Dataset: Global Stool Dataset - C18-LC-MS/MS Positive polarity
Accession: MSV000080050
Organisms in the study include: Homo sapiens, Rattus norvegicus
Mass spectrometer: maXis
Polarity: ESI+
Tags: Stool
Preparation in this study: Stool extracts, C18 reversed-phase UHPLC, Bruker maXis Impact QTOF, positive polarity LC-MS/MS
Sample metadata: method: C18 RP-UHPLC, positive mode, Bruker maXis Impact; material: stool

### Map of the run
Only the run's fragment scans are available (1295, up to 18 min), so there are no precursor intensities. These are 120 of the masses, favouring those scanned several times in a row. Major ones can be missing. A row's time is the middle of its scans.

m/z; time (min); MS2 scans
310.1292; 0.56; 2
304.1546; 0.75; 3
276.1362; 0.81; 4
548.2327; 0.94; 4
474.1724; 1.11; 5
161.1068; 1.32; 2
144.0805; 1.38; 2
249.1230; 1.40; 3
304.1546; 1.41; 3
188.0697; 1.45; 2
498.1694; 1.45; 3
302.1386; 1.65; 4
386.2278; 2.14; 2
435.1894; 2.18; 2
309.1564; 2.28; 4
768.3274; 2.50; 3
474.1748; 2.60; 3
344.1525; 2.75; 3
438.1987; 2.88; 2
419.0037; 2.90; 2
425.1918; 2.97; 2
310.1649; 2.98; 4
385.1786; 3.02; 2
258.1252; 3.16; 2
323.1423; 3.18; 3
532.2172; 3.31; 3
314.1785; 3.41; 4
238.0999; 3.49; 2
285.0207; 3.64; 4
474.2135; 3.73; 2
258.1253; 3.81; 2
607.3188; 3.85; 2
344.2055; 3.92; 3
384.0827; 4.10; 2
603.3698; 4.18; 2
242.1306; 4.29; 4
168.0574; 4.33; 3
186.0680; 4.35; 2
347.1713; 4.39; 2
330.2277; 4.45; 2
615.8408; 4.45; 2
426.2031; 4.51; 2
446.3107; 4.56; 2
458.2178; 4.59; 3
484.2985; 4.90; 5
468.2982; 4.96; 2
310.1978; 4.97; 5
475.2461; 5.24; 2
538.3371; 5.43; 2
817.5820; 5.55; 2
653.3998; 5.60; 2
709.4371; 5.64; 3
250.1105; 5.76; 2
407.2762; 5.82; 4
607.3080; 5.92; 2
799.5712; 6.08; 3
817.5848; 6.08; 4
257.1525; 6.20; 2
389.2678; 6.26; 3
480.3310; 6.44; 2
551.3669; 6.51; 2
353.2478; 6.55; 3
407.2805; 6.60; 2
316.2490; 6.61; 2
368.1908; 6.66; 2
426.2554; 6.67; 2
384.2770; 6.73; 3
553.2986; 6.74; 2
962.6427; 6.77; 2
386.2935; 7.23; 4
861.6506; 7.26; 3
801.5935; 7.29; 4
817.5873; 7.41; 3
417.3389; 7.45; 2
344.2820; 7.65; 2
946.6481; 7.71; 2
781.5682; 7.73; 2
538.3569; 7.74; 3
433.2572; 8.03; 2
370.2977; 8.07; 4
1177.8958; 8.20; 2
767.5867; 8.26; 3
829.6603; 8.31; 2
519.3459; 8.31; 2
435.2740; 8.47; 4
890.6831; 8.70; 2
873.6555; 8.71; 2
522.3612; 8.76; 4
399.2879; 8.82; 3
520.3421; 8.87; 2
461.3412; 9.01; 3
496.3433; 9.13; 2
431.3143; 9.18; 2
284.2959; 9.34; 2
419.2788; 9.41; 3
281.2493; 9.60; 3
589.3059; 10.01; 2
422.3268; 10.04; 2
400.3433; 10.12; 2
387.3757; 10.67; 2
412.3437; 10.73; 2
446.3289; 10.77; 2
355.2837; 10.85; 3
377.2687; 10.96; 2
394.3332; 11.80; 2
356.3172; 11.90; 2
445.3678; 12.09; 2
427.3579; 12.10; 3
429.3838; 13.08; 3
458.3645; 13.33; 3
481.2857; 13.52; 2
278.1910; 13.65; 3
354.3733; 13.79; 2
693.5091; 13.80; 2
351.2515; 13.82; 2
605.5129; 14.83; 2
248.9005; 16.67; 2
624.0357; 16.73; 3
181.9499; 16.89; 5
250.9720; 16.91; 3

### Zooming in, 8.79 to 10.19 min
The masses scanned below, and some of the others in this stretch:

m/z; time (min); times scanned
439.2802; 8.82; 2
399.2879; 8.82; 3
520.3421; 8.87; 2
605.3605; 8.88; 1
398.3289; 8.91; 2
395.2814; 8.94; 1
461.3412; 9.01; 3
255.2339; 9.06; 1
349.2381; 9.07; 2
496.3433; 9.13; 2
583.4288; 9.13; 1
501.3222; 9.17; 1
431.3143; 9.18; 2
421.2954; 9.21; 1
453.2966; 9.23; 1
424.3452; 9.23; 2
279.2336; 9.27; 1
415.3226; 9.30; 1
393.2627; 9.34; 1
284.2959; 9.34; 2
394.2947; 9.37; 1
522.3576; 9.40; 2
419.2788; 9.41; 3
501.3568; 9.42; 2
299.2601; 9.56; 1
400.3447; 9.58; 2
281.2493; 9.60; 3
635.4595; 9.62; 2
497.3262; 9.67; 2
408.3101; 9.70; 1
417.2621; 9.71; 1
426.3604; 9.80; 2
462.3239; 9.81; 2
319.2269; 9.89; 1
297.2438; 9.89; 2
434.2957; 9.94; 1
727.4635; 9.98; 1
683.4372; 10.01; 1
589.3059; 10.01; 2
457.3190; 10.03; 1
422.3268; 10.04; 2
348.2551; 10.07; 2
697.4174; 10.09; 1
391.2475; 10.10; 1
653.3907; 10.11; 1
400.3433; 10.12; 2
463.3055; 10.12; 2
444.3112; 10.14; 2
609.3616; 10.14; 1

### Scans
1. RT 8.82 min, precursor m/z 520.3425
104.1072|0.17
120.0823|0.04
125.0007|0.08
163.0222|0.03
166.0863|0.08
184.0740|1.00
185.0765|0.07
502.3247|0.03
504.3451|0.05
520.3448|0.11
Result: Ion C26H51NO7P+, likely [M+H]+ of C26H50NO7P; structure open. (p = 0.94). Likely class: Glycerophospholipids.
Peak assignments:
- 104.1072 = C5H14NO+
- 120.0823 = C8H10N+
- 125.0007 = C2H6O4P+
- 166.0863 = C9H12NO2+
- 520.3448 = C26H51NO7P+ (precursor)

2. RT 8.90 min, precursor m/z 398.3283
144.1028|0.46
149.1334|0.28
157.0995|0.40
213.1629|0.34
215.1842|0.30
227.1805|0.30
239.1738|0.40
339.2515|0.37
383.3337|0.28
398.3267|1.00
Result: Ion formula probably C23H44NO4+. This scan alone may not settle the call. (p = 0.70).
Peak assignments:
- 144.1028 = C7H14NO2+
- 149.1334 = C11H17+
- 157.0995 = C12H13+
- 213.1629 = C16H21+
- 339.2515 = C20H35O4+ (loss of C3H9N)
- 398.3267 = C23H44NO4+ (precursor)

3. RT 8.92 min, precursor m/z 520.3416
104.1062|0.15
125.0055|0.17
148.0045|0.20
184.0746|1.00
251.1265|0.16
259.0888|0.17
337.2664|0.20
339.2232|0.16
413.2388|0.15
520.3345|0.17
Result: Ion formula probably C26H51NO7P+. This scan alone may not settle the call. (p = 0.86).
Peak assignments:
- 104.1062 = C5H14NO+
- 251.1265 = C14H19O4+
- 520.3345 = C26H51NO7P+ (precursor)

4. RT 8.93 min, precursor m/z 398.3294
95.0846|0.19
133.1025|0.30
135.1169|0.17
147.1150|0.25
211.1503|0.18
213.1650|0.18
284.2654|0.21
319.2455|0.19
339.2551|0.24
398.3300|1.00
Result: Ion formula probably C23H44NO4+. This scan alone may not settle the call. (p = 0.76).
Peak assignments:
- 95.0846 = C7H11+
- 133.1025 = C10H13+
- 135.1169 = C10H15+
- 147.1150 = C11H15+
- 211.1503 = C16H19+
- 213.1650 = C16H21+
- 339.2551 = C20H35O4+ (loss of C3H9N)
- 398.3300 = C23H44NO4+ (precursor)

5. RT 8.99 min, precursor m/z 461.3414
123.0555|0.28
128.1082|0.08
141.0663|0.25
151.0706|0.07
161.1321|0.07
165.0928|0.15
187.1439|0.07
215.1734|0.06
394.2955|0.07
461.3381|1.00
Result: Ion formula probably C27H45N2O4+. This scan alone may not settle the call. (p = 0.71).
Peak assignments:
- 123.0555 = C6H7N2O+
- 128.1082 = C7H14NO+
- 141.0663 = C6H9N2O2+
- 151.0706 = C4H11N2O4+
- 161.1321 = C12H17+
- 165.0928 = C10H13O2+
- 187.1439 = C9H19N2O2+
- 215.1734 = C11H23N2O2+
- 394.2955 = C23H40NO4+ (loss of C4H5N)
- 461.3381 = C27H45N2O4+ (precursor)

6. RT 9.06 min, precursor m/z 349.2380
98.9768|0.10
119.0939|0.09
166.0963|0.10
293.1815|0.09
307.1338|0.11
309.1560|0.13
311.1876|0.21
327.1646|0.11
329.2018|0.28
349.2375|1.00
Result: Ion formula probably C21H33O4+. This scan alone may not settle the call.

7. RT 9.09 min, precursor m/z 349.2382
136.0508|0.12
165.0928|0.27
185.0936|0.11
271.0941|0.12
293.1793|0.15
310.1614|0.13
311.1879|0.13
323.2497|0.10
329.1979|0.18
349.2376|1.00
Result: Ion formula probably C21H33O4+. This scan alone may not settle the call.

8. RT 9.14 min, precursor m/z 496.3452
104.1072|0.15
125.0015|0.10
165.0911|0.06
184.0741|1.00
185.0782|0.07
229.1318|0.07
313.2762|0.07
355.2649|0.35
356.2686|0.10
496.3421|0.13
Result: Ion formula probably C24H51NO7P+. (p = 0.90). Likely class: Glycerophospholipids. This scan alone may not settle the call.
Peak assignments:
- 104.1072 = C5H14NO+
- 125.0015 = C2H6O4P+
- 165.0911 = C10H13O2+
- 355.2649 = C17H40O5P+
- 496.3421 = C24H51NO7P+ (precursor)

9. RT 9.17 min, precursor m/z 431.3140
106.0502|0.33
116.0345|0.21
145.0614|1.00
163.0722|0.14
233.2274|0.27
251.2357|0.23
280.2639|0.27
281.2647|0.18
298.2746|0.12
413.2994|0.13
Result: [M+H]+ of C22H42N2O6; a weak lead is N-3-hydroxy-13-methyl-hexadecanoyl glycyl-serine, CC(C)CCCCCCCCCCCC(O)CC(=O)NCC(=O)NC(CO)C(=O)O or something close to it. (p = 0.60). Likely class: Carboxylic acids and derivatives.
Peak assignments:
- 106.0502 = C3H8NO3+
- 116.0345 = C4H6NO3+
- 145.0614 = C5H9N2O3+
- 163.0722 = C5H11N2O4+
- 233.2274 = C17H29+
- 251.2357 = C17H31O+
- 280.2639 = C18H34NO+
- 298.2746 = C18H36NO2+
- 413.2994 = C22H41N2O5+ (loss of H2O)

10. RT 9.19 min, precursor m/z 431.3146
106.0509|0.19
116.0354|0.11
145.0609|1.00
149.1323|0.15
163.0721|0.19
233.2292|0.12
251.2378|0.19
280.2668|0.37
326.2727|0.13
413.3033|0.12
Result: [M+H]+ of C22H42N2O6; a weak lead is N-3-hydroxy-13-methyl-hexadecanoyl glycyl-serine, CC(C)CCCCCCCCCCCC(O)CC(=O)NCC(=O)NC(CO)C(=O)O or something close to it. (p = 0.61). Likely class: Carboxylic acids and derivatives.
Peak assignments:
- 106.0509 = C3H8NO3+
- 116.0354 = C4H6NO3+
- 145.0609 = C5H9N2O3+
- 149.1323 = C11H17+
- 163.0721 = C5H11N2O4+
- 251.2378 = C17H31O+
- 326.2727 = C19H36NO3+
- 413.3033 = C22H41N2O5+ (loss of H2O)

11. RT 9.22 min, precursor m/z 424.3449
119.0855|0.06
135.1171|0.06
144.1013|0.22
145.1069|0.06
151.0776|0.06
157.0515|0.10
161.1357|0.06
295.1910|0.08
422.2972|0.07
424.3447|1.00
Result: Ion formula probably C25H46NO4+. This scan alone may not settle the call.

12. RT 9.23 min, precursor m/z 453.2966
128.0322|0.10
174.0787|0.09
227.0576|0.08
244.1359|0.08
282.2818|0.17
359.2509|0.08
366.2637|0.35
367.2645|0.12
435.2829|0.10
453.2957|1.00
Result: Comes out with scan 9, and together they fit one molecule, C22H42N2O6, as [M+H]+ there and [M+Na]+ here. So this ion is probably C22H42N2NaO6+.
Peak assignments:
- 128.0322 = C3H7NNaO3+
- 244.1359 = C15H18NO2+
- 282.2818 = C18H36NO+
- 435.2829 = C22H40N2NaO5+ (loss of H2O)
- 453.2957 = C22H42N2NaO6+ (precursor)

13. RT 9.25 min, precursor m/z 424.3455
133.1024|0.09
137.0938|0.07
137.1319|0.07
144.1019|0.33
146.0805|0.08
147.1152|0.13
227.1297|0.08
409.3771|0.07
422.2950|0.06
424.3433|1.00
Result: Ion formula probably C25H46NO4+. This scan alone may not settle the call. (p = 0.76).
Peak assignments:
- 133.1024 = C10H13+
- 137.1319 = C10H17+
- 144.1019 = C7H14NO2+
- 146.0805 = C6H12NO3+
- 147.1152 = C11H15+
- 227.1297 = C12H19O4+
- 424.3433 = C25H46NO4+ (precursor)

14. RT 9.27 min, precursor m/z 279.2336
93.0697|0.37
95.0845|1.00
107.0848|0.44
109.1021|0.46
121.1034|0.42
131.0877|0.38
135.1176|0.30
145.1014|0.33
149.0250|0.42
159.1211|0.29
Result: A weak lead: FA 18:3, C18H30O2, [M+H]+. (p = 0.51).
Peak assignments:
- 93.0697 = C7H9+
- 95.0845 = C7H11+
- 107.0848 = C8H11+
- 109.1021 = C8H13+
- 135.1176 = C10H15+
- 145.1014 = C11H13+

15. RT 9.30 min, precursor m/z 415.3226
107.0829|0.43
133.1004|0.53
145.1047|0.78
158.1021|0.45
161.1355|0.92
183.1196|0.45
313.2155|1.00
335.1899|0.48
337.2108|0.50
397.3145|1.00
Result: Ion formula probably C27H43O3+.

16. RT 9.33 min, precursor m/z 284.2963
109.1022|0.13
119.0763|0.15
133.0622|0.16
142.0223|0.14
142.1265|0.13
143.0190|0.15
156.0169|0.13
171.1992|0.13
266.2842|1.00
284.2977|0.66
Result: Ion formula probably C18H38NO+. Some main peaks are unassigned, so the spectrum may be mixed.

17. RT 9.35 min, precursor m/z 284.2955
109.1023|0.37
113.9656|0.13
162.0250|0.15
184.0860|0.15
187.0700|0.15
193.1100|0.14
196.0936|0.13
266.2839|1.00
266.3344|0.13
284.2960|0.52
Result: Ion formula probably C18H38NO+. Some main peaks are unassigned, so the spectrum may be mixed.

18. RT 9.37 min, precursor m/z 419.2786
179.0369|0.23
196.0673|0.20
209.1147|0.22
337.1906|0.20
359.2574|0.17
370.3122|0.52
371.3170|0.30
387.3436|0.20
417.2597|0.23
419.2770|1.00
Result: Ion formula probably C25H39O5+. This scan alone may not settle the call. Some main peaks are unassigned, so the spectrum may be mixed.

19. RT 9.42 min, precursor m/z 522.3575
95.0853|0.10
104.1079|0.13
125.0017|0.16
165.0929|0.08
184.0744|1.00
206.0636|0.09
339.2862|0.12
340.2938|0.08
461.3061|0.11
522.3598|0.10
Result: Ion formula probably C26H53NO7P+. (p = 0.89). Likely class: Glycerophospholipids.
Peak assignments:
- 95.0853 = C7H11+
- 104.1079 = C5H14NO+
- 165.0929 = C10H13O2+
- 339.2862 = C21H39O3+
- 461.3061 = C24H46O6P+ (loss of C2H7NO)
- 522.3598 = C26H53NO7P+ (precursor)

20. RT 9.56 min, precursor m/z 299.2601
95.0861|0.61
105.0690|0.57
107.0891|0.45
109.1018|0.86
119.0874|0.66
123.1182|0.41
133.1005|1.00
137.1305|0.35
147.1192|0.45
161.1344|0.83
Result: Composition C18H35O3+; not identified further. (p = 1.00).
Peak assignments:
- 95.0861 = C7H11+
- 105.0690 = C8H9+
- 109.1018 = C8H13+
- 119.0874 = C9H11+
- 123.1182 = C9H15+
- 133.1005 = C10H13+
- 161.1344 = C12H17+

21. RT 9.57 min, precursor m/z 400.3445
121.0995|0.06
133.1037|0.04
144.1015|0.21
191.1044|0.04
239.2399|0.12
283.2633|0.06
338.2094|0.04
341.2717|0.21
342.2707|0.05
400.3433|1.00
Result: Composition C23H46NO4+; not identified further.

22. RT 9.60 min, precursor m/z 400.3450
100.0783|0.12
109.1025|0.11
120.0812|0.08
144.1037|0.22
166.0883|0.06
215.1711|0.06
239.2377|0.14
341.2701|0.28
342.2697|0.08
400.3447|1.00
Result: Ion formula probably C23H46NO4+.

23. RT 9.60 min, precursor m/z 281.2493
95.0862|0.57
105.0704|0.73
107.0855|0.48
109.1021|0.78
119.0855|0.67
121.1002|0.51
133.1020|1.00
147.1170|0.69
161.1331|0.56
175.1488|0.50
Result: Ion C18H33O2+, likely [M+H]+ of C18H32O2; structure open. (p = 0.79).
Peak assignments:
- 95.0862 = C7H11+
- 105.0704 = C8H9+
- 107.0855 = C8H11+
- 109.1021 = C8H13+
- 119.0855 = C9H11+
- 121.1002 = C9H13+
- 133.1020 = C10H13+
- 147.1170 = C11H15+

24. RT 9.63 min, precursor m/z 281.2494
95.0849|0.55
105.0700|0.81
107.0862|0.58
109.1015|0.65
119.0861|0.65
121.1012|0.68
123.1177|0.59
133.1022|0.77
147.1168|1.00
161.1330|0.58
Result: Ion formula probably C18H33O2+. This scan alone may not settle the call. (p = 0.79).
Peak assignments:
- 95.0849 = C7H11+
- 105.0700 = C8H9+
- 107.0862 = C8H11+
- 109.1015 = C8H13+
- 119.0861 = C9H11+
- 121.1012 = C9H13+
- 123.1177 = C9H15+
- 133.1022 = C10H13+
- 147.1168 = C11H15+

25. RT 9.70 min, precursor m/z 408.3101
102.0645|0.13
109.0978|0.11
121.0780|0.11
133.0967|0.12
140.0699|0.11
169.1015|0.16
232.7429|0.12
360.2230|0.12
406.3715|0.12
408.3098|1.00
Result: Ion formula probably C24H42NO4+.

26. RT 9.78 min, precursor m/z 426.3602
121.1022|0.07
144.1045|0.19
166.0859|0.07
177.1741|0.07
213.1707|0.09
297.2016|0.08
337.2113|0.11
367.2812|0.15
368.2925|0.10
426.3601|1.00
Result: Composition C25H48NO4+; not identified further. This scan alone may not settle the call.

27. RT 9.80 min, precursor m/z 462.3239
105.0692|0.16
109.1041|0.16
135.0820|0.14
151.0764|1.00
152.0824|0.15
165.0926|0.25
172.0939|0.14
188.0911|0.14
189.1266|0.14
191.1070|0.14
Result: Ion formula probably C27H44NO5+. This scan alone may not settle the call. (p = 0.75).
Peak assignments:
- 105.0692 = C8H9+
- 135.0820 = C9H11O+
- 151.0764 = C9H11O2+
- 165.0926 = C10H13O2+
- 188.0911 = C8H14NO4+
- 189.1266 = C13H17O+
- 191.1070 = C12H15O2+

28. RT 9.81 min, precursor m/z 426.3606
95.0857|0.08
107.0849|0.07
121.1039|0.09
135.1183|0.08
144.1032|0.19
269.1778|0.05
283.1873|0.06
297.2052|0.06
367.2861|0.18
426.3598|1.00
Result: Ion formula probably C25H48NO4+. (p = 0.54).
Peak assignments:
- 95.0857 = C7H11+
- 107.0849 = C8H11+
- 135.1183 = C10H15+
- 144.1032 = C7H14NO2+
- 269.1778 = C15H25O4+
- 283.1873 = C16H27O4+
- 297.2052 = C17H29O4+
- 367.2861 = C22H39O4+ (loss of C3H9N)
- 426.3598 = C25H48NO4+ (precursor)

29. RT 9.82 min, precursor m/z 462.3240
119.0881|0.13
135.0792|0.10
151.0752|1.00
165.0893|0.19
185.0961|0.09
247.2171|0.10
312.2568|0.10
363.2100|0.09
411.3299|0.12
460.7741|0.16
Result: Composition C27H44NO5+; not identified further. This scan alone may not settle the call. (p = 0.93).
Peak assignments:
- 135.0792 = C9H11O+
- 151.0752 = C9H11O2+
- 165.0893 = C10H13O2+
- 185.0961 = C13H13O+
- 312.2568 = C18H34NO3+

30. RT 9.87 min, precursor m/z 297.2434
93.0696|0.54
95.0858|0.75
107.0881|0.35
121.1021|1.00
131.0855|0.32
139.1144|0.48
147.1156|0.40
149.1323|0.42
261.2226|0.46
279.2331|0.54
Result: Composition C18H33O3+; not identified further. (p = 0.98).
Peak assignments:
- 93.0696 = C7H9+
- 95.0858 = C7H11+
- 121.1021 = C9H13+
- 131.0855 = C10H11+
- 147.1156 = C11H15+
- 149.1323 = C11H17+
- 261.2226 = C18H29O+ (loss of 2 H2O)
- 279.2331 = C18H31O2+ (loss of H2O)

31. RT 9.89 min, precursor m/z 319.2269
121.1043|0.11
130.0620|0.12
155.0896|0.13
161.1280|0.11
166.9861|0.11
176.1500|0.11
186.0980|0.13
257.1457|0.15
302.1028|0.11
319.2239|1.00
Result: Ion formula probably C18H32NaO3+. Another ion of the same compound would help confirm this.

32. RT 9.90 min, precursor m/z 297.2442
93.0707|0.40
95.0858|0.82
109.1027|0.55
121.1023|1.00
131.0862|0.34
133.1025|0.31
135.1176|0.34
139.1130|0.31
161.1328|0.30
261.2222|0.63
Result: Ion formula probably C18H33O3+. (p = 0.83).
Peak assignments:
- 93.0707 = C7H9+
- 95.0858 = C7H11+
- 109.1027 = C8H13+
- 121.1023 = C9H13+
- 131.0862 = C10H11+
- 133.1025 = C10H13+
- 135.1176 = C10H15+
- 139.1130 = C9H15O+
- 161.1328 = C12H17+
- 261.2222 = C18H29O+ (loss of 2 H2O)

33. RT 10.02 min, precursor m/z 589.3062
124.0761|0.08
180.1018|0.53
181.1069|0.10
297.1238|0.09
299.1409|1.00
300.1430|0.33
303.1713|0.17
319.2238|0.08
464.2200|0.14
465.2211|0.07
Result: [M+H]+ of C33H40N4O6; a weak lead is C=CC1=C(C)C(Cc2[nH]c(Cc3[nH]c(C=C4NC(=O)C(C)=C4CC)c(C)c3CCC(=O)O)c(CCC(=O)O)c2C)NC1=O or something close to it. (p = 0.51). Likely class: Tetrapyrroles and derivatives.
Peak assignments:
- 124.0761 = C7H10NO+
- 180.1018 = C10H14NO2+
- 465.2211 = C30H29N2O3+

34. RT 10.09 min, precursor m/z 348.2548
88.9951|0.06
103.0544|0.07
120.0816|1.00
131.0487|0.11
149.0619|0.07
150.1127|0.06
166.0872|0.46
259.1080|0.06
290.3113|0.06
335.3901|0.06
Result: Composition C21H34NO3+; not identified further. (p = 1.00). Likely class: Carboxylic acids and derivatives.
Peak assignments:
- 103.0544 = C8H7+
- 120.0816 = C8H10N+
- 131.0487 = C9H7O+
- 150.1127 = C6H16NO3+
- 166.0872 = C9H12NO2+

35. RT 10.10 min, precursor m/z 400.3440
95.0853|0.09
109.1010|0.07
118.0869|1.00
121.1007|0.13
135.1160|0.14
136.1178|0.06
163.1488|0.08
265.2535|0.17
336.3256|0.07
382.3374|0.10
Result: Ion formula probably C23H46NO4+. (p = 0.79).
Peak assignments:
- 95.0853 = C7H11+
- 109.1010 = C8H13+
- 118.0869 = C5H12NO2+
- 121.1007 = C9H13+
- 135.1160 = C10H15+
- 163.1488 = C12H19+
- 265.2535 = C18H33O+
- 336.3256 = C22H42NO+ (loss of CH2O2 + H2O)

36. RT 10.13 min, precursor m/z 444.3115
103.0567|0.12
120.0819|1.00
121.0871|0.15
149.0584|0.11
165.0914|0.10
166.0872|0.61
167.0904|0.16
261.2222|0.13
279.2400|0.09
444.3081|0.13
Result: Ion C27H42NO4+, likely [M+H]+ of C27H41NO4; structure open. (p = 0.74). Likely class: Carboxylic acids and derivatives.
Peak assignments:
- 120.0819 = C8H10N+
- 149.0584 = C9H9O2+
- 165.0914 = C10H13O2+
- 166.0872 = C9H12NO2+
- 261.2222 = C18H29O+
- 444.3081 = C27H42NO4+ (precursor)

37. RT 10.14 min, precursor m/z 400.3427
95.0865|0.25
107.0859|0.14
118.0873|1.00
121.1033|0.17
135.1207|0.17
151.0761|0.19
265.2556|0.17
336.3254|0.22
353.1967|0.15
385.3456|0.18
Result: Ion formula probably C23H46NO4+. (p = 0.89).
Peak assignments:
- 95.0865 = C7H11+
- 107.0859 = C8H11+
- 151.0761 = C9H11O2+
- 265.2556 = C18H33O+
- 336.3254 = C22H42NO+ (loss of CH2O2 + H2O)

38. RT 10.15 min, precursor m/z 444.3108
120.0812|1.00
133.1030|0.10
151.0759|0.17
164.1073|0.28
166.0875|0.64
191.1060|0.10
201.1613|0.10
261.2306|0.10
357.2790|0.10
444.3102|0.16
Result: Ion formula probably C27H42NO4+. (p = 0.78). Likely class: Carboxylic acids and derivatives.
Peak assignments:
- 120.0812 = C8H10N+
- 133.1030 = C10H13+
- 151.0759 = C9H11O2+
- 164.1073 = C10H14NO+
- 166.0875 = C9H12NO2+
- 191.1060 = C12H15O2+
- 357.2790 = C24H37O2+ (loss of C3H5NO2)
- 444.3102 = C27H42NO4+ (precursor)

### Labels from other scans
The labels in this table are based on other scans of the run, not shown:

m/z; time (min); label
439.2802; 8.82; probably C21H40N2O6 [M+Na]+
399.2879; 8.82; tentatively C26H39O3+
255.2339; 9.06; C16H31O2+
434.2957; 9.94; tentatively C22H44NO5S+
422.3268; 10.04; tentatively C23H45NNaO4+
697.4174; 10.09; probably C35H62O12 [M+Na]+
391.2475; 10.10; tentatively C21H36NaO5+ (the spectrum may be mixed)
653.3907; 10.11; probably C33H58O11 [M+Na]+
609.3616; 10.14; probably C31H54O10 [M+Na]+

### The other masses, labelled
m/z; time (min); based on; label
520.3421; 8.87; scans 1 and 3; probably C26H50NO7P [M+H]+
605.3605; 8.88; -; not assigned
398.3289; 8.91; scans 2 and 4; tentatively C23H44NO4+
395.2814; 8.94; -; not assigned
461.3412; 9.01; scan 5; tentatively C27H45N2O4+
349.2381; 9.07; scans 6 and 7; tentatively C21H33O4+
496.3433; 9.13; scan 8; tentatively C24H51NO7P+
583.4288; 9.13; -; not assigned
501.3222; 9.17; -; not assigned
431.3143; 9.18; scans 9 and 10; tentatively N-3-hydroxy-13-methyl-hexadecanoyl glycyl-serine or an isomer, C22H42N2O6 [M+H]+
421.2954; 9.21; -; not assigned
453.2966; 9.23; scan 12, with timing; probably [M+Na]+ of the molecule that gives 431.3143 (C22H42N2O6)
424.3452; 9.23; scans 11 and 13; tentatively C25H46NO4+
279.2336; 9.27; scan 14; tentatively FA 18:3, C18H30O2 [M+H]+
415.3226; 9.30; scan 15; tentatively C27H43O3+
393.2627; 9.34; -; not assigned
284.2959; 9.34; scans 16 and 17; tentatively C18H38NO+ (the spectrum may be mixed)
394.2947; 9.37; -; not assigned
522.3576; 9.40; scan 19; tentatively C26H53NO7P+
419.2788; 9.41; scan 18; tentatively C25H39O5+ (the spectrum may be mixed)
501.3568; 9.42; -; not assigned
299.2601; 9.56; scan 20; C18H35O3+
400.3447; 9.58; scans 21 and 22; probably C23H46NO4+
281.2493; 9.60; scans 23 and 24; probably C18H32O2 [M+H]+
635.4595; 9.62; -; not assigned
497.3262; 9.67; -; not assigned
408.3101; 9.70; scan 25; tentatively C24H42NO4+
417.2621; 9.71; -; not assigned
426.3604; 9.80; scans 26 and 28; probably C25H48NO4+
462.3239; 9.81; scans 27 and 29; tentatively C27H44NO5+
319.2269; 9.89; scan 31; tentatively C18H32NaO3+
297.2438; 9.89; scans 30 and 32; C18H33O3+
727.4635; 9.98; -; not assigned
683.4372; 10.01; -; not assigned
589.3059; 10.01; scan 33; tentatively C=CC1=C(C)C(Cc2[nH]c(Cc3[nH]c(C=C4NC(=O)C(C)=C4CC)c(C)c3CCC(=O)O)c(CCC(=O)O)c2C)NC1=O or an isomer, C33H40N4O6 [M+H]+
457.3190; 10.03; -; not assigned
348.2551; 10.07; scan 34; C21H34NO3+
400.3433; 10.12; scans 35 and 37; tentatively C23H46NO4+
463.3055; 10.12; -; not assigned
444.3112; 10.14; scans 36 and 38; probably C27H41NO4 [M+H]+

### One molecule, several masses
- At 9.18 min, 2 masses probably come from one molecule, tentatively N-3-hydroxy-13-methyl-hexadecanoyl glycyl-serine or an isomer (C22H42N2O6): 431.3143 [M+H]+ and 453.2966 [M+Na]+.